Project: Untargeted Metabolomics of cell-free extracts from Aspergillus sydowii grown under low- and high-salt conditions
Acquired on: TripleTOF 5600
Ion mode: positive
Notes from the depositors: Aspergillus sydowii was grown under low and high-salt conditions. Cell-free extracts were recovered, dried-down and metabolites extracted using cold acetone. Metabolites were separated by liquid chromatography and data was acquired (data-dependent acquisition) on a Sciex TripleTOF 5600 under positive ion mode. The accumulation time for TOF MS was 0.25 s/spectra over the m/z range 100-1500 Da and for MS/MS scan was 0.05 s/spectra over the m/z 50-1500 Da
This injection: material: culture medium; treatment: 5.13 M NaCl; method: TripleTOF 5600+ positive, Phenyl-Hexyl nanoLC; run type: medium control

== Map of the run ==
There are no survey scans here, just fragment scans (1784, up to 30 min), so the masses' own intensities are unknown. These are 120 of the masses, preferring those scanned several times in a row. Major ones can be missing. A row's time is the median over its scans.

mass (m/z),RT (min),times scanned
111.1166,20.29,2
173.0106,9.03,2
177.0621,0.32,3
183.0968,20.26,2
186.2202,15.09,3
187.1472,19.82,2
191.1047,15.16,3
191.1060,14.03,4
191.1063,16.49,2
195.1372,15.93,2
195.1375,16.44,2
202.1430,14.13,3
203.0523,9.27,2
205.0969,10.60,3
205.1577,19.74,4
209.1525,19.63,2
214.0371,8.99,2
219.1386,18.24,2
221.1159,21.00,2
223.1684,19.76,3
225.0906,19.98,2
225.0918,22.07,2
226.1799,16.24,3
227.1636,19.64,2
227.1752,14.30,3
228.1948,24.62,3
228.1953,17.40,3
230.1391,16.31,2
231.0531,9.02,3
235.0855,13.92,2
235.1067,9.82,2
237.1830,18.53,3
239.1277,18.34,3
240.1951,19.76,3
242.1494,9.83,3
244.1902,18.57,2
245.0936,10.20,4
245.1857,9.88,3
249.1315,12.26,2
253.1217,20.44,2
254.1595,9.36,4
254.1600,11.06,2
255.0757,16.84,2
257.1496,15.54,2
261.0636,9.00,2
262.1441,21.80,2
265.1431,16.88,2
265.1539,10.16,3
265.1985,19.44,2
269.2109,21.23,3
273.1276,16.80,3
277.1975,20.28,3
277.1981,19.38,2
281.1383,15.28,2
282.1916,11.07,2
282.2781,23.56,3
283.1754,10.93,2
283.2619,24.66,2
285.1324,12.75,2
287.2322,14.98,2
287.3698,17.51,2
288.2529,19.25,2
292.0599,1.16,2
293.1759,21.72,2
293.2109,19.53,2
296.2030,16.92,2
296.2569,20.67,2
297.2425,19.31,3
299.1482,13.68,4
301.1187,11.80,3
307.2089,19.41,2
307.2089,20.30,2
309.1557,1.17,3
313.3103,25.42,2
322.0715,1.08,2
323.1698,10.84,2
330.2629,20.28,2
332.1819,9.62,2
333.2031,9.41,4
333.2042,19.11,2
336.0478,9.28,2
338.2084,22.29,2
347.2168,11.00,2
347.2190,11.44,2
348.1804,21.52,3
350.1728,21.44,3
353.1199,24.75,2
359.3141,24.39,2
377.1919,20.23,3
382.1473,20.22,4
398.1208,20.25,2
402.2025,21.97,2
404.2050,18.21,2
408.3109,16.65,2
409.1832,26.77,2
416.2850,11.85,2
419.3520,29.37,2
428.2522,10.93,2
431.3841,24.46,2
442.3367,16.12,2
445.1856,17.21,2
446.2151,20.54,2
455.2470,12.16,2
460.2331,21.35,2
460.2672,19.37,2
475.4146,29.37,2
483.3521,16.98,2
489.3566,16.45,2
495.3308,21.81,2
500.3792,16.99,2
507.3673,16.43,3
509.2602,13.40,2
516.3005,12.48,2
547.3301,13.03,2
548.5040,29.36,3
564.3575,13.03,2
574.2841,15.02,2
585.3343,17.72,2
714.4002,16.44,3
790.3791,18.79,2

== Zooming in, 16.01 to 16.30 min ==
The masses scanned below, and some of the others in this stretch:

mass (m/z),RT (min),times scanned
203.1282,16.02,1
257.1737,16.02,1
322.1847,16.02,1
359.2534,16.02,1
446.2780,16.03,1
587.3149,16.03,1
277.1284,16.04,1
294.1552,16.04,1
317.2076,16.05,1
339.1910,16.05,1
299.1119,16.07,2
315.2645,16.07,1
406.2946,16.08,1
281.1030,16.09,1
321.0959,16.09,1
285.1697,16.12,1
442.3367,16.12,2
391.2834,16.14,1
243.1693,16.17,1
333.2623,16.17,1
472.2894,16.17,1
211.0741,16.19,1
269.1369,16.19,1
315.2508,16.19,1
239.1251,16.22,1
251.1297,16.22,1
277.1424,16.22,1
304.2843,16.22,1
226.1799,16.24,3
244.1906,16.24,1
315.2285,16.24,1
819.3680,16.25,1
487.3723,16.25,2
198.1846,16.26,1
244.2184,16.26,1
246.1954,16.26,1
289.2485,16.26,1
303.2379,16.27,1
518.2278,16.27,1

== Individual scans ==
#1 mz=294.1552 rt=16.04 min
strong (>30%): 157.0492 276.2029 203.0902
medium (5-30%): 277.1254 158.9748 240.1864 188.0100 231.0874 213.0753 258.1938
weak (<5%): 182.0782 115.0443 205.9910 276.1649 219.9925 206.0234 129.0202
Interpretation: [M+NH4]+ of C12H20O7; best candidate, uncertain: Triethyl citrate, CCOC(=O)CC(O)(CC(=O)OCC)C(=O)OCC. (p = 0.66). Class: Carboxylic acids and derivatives.
Peak assignments: 157.0492 C7H9O4+; 203.0902 C9H15O5+ (C3H9NO2 lost); 213.0753 C10H13O5+; 231.0874 C10H15O6+; 277.1254 C12H21O7+ (NH3 lost)
Ranked candidates for C12H20O7 [M+NH4]+: Triethyl citrate, CCOC(=O)CC(O)(CC(=O)OCC)C(=O)OCC: 66%; 2,5-diethoxy-3-ethoxycarbonyl-5-oxopentanoic acid, CCOC(=O)CC(C(=O)OCC)C(OCC)C(=O)O: 5%; diethyl 2-(2-ethoxy-2-oxoethoxy)butanedioate, CCOC(=O)COC(CC(=O)OCC)C(=O)OCC: 3%; diethyl 2-(1-ethoxy-1-oxopropan-2-yl)oxypropanedioate, CCOC(=O)C(C)OC(C(=O)OCC)C(=O)OCC: 3%; diethyl 3-hydroxy-3-(2-methoxyacetyl)pentanedioate, CCOC(=O)CC(O)(CC(=O)OCC)C(=O)COC: 3%; not listed: 20%

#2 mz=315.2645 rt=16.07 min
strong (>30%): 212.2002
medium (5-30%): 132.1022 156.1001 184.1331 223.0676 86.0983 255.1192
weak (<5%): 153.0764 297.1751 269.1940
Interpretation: C17H35N2O3+; most likely C17H34N2O3 as [M+H]+. No structure assigned. This scan alone may not settle the call. (p = 0.74).
Peak assignments: 132.1022 C6H14NO2+; 184.1331 C10H18NO2+; 212.2002 C13H26NO+
Ranked candidates: 2-[3-(decanoylamino)propyl-dimethylazaniumyl]acetate, CCCCCCCCCC(=O)NCCC[N+](C)(C)CC(=O)[O-] as [M+H]+: 27%; carboxymethyl-[3-(decanoylamino)propyl]-dimethylazanium, CCCCCCCCCC(=O)NCCC[N+](C)(C)CC(=O)O as [M]+: 12%; not listed: 61%

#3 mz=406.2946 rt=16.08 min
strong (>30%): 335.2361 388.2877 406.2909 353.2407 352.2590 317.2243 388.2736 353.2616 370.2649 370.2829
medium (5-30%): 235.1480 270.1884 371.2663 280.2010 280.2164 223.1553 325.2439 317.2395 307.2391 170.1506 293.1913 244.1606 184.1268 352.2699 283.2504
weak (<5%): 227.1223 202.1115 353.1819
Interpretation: C24H40NO4+; most likely C24H39NO4 as [M+H]+. No structure assigned. (p = 0.81).
Peak assignments: 293.1913 C21H25O+; 307.2391 C23H31+; 317.2243 C24H29+; 335.2361 C24H31O+; 388.2877 C24H38NO3+ (H2O lost); 406.2909 precursor
Ranked candidates for C24H39NO4 [M+H]+: CC(CCC(N)=O)C1CCC2C3C(=O)CC4CC(O)CCC4(C)C3CC(O)C12C (in silico): 11%; not listed: 89%

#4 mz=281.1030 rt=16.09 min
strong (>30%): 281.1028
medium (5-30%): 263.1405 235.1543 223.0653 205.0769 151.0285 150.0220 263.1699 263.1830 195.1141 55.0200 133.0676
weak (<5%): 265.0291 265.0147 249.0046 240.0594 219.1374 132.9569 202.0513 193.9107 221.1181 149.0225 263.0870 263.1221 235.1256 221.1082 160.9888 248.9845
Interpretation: Ion formula probably C14H17O6+. This ion alone may not settle the call.

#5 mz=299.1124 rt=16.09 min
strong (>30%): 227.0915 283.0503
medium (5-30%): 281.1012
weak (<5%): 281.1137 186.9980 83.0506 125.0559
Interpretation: Appears at about the same time as scan 1, and together they fit one molecule, C12H20O7, as [M+NH4]+ there and [M+Na]+ here. From this scan alone: [M+H]+ of C14H18O7; best candidate, uncertain: pentaerythritol triacetate, C=CC(=O)OCC(CO)(COC(=O)C=C)COC(=O)C=C. (p = 0.54).
Peak assignments: 227.0915 C11H15O5+ (C3H4O2 lost); 281.1012 C14H17O6+ (H2O lost)
Ranked candidates for C14H18O7 [M+H]+: pentaerythritol triacetate, C=CC(=O)OCC(CO)(COC(=O)C=C)COC(=O)C=C: 54%; C=CC(=O)OCC(CCO)(COC(=O)C=C)OC(=O)C=C: 7%; C=CC(=O)OCC(CO)C(COC(=O)C=C)OC(=O)C=C: 7%; [5-hydroxy-2,3-di(prop-2-enoyloxy)pentyl] prop-2-enoate, C=CC(=O)OCC(OC(=O)C=C)C(CCO)OC(=O)C=C: 5%; not listed: 27%

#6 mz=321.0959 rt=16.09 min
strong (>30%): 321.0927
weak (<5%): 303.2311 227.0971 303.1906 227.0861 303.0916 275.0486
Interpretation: Ion formula probably C14H18NaO7+. This ion alone may not settle the call.

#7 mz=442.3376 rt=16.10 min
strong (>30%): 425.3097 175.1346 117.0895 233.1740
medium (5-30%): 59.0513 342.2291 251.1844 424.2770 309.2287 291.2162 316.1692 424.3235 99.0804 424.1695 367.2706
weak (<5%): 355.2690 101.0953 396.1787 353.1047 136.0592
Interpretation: Composition C21H48NO8+; not identified further. (p = 0.99).
Peak assignments: 99.0804 C6H11O+; 101.0953 C6H13O+; 117.0895 C6H13O2+; 233.1740 C12H25O4+; 251.1844 C12H27O5+; 309.2287 C15H33O6+; 367.2706 C18H39O7+ (C3H9NO lost); 424.3235 C21H46NO7+ (H2O lost); 425.3097 C21H45O8+ (NH3 lost)

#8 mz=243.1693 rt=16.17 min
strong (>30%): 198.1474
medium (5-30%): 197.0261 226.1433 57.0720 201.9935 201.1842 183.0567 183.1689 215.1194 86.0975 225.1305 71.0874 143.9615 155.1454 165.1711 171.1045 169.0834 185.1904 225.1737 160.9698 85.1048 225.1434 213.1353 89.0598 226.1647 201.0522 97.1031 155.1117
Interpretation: Ion formula probably C12H23N2O3+.

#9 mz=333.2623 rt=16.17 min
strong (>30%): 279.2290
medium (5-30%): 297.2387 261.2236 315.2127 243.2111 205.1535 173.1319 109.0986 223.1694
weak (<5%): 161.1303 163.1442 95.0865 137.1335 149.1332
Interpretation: C18H37O5+; most likely C18H36O5 as [M+H]+. No structure assigned. (p = 0.94). Class: Fatty Acyls.
Peak assignments: 95.0865 C7H11+; 137.1335 C10H17+; 173.1319 C13H17+; 243.2111 C18H27+; 261.2236 C18H29O+; 279.2290 C18H31O2+ (3 H2O lost)

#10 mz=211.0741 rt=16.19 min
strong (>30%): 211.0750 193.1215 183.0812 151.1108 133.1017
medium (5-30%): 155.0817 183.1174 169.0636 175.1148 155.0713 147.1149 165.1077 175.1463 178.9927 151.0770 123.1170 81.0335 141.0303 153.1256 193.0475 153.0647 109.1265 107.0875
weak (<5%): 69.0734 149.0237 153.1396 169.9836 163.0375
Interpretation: Precursor loses C2H2O to 169.0636. By mass alone: 133.1017 C10H13+. No formula scored well. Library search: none.

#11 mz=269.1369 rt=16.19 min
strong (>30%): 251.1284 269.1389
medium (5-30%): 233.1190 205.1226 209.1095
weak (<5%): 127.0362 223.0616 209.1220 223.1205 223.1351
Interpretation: Precursor loses H2O to 251.1284, CH2O2 + H2O to 205.1226. Candidate ion formulas, none certain: C14H21O5+, score 0.94. The first would be C14H20O5 as [M+H]+. Assuming C14H21O5+: peaks explained: 251.1284 C14H19O4+, 233.1190 C14H17O3+, 205.1226 C13H17O2+. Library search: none.

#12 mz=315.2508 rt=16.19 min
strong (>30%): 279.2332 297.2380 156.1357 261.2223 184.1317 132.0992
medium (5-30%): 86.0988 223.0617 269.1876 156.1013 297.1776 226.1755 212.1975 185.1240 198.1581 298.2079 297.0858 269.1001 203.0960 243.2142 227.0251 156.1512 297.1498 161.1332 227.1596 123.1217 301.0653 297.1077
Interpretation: Ion formula probably C18H35O4+. This scan alone may not settle the call.

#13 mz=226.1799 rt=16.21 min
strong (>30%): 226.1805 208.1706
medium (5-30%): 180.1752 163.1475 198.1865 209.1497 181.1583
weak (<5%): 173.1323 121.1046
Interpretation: Composition C13H24NO2+; not identified further. (p = 1.00).
Peak assignments: 163.1475 C12H19+ (CH5NO2 lost); 173.1323 C13H17+ (2 H2O + NH3 lost); 180.1752 C12H22N+ (CH2O2 lost); 181.1583 C12H21O+ (CH3NO lost); 198.1865 C12H24NO+ (CO lost); 208.1706 C13H22NO+ (H2O lost); 226.1805 precursor

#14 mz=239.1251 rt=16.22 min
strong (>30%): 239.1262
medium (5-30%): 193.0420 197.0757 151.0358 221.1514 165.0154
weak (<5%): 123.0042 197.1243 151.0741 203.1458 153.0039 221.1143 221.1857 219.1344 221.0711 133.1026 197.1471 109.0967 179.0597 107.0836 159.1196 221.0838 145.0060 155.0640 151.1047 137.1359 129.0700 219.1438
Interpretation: Precursor loses H2O to 221.1143, C5H8O4 to 107.0836. No formula scored well. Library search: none.

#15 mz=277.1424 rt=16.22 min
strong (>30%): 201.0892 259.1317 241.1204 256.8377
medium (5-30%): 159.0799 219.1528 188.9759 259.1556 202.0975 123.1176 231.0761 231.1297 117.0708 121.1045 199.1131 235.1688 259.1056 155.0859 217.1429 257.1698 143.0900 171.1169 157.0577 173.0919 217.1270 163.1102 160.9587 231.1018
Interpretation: Precursor loses H2O to 259.1317, 2 H2O to 241.1204. Candidate ion formulas, none certain: C16H21O4+, score 0.93. The first would be C16H20O4 as [M+H]+. Assuming C16H21O4+: assigned ions: 259.1317 C16H19O3+, 241.1204 C16H17O2+, 231.1018 C14H15O3+, 201.0892 C13H13O2+, 199.1131 C14H15O+, 171.1169 C13H15+, 163.1102 C11H15O+, 159.0799 C11H11O+, 155.0859 C12H11+, 123.1176 C9H15+, 117.0708 C9H9+. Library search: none.

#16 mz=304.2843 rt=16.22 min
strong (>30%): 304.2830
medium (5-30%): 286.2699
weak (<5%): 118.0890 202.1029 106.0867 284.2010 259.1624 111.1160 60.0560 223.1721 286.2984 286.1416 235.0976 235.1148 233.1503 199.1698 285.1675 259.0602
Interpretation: By mass alone: 106.0867 C4H12NO2+. No formula scored well. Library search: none.

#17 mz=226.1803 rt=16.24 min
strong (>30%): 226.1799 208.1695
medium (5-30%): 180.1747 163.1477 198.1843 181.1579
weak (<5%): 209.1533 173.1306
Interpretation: Composition C13H24NO2+; not identified further. (p = 1.00).
Peak assignments: 163.1477 C12H19+ (CH5NO2 lost); 180.1747 C12H22N+ (CH2O2 lost); 181.1579 C12H21O+ (CH3NO lost); 198.1843 C12H24NO+ (CO lost); 208.1695 C13H22NO+ (H2O lost); 209.1533 C13H21O2+ (NH3 lost); 226.1799 precursor

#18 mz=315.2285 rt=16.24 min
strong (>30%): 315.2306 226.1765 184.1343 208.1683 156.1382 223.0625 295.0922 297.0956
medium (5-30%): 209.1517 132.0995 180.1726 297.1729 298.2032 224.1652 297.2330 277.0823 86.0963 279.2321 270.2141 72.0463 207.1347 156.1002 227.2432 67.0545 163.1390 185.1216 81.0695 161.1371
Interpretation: Precursor loses NH3 to 298.2032, C3H9NO2 to 224.1652. By mass alone: 86.0963 C5H12N+, 67.0545 C5H7+. No formula scored well. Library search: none.

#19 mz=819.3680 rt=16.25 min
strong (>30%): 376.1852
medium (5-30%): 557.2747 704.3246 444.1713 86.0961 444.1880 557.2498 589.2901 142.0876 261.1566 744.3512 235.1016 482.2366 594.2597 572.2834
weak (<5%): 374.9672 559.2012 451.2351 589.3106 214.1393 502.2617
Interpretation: By mass alone: 142.0876 C7H12NO2+, 86.0961 C5H12N+. No formula scored well. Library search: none.

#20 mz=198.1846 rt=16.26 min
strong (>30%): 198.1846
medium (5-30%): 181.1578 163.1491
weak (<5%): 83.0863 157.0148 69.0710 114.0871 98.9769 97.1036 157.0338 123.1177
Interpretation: Composition C12H24NO+; not identified further. (p = 0.92).
Peak assignments: 69.0710 C5H9+; 83.0863 C6H11+; 163.1491 C12H19+ (H2O + NH3 lost); 181.1578 C12H21O+ (NH3 lost); 198.1846 precursor

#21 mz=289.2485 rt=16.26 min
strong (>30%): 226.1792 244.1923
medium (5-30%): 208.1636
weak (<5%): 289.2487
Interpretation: C15H33N2O3+; most likely C15H29NO3 as [M+NH4]+. No structure assigned. (p = 0.86).
Peak assignments: 226.1792 C13H24NO2+; 244.1923 C13H26NO3+ (C2H7N lost); 289.2487 precursor
Ranked candidates for C15H29NO3 [M+NH4]+: N-Dodecanoyl-N-methylglycine, CCCCCCCCCCCC(=O)N(C)CC(=O)O: 14%; 7-(octanoylamino)heptanoic acid, CCCCCCCC(=O)NCCCCCCC(=O)O: 3%; 7-(octylamino)-7-oxoheptanoic acid, CCCCCCCCNC(=O)CCCCCC(=O)O: 3%; not listed: 80%

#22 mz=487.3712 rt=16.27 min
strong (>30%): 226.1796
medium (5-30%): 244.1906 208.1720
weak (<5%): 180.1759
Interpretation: Composition C26H51N2O6+; not identified further. (p = 0.97).
Peak assignments: 226.1796 C13H24NO2+; 244.1906 C13H26NO3+

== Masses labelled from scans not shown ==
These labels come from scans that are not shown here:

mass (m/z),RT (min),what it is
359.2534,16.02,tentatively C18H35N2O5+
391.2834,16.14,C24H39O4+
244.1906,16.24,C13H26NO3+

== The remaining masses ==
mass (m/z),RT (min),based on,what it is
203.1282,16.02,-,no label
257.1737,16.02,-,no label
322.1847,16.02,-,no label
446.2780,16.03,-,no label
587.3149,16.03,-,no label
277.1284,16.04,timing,"probably [M+H]+ of the molecule that gives 294.1552 (tentatively Triethyl citrate), usually a lab contaminant"
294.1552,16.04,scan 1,"tentatively Triethyl citrate, C12H20O7 [M+NH4]+, usually a lab contaminant"
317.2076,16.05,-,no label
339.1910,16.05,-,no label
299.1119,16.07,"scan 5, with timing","tentatively pentaerythritol triacetate, C14H18O7 [M+H]+, usually a lab contaminant, though it may just be [M+Na]+ of the molecule that gives 294.1552 (tentatively Triethyl citrate), usually a lab contaminant"
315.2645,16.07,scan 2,probably C17H34N2O3 [M+H]+
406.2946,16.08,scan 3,probably C24H39NO4 [M+H]+
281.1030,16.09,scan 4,tentatively C14H17O6+
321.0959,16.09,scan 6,tentatively C14H18NaO7+
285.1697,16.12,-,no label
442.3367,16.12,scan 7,C21H48NO8+
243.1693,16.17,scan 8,tentatively C12H23N2O3+
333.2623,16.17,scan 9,probably C18H36O5 [M+H]+
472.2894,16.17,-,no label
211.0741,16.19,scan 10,no label
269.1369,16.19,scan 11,no label
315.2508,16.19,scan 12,tentatively C18H35O4+
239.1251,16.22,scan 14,no label
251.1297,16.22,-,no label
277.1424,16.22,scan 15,no label
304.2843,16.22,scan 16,no label
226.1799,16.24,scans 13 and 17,C13H24NO2+
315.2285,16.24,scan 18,no label
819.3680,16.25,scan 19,no label
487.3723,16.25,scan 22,C26H51N2O6+
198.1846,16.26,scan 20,C12H24NO+
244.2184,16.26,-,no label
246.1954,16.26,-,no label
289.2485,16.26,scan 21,probably C15H29NO3 [M+NH4]+
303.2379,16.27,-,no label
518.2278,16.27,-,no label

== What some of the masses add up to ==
- At 16.04 min, 2 masses probably come from one molecule, tentatively Triethyl citrate (C12H20O7), usually a lab contaminant: 294.1552 [M+NH4]+ and 277.1284 [M+H]+.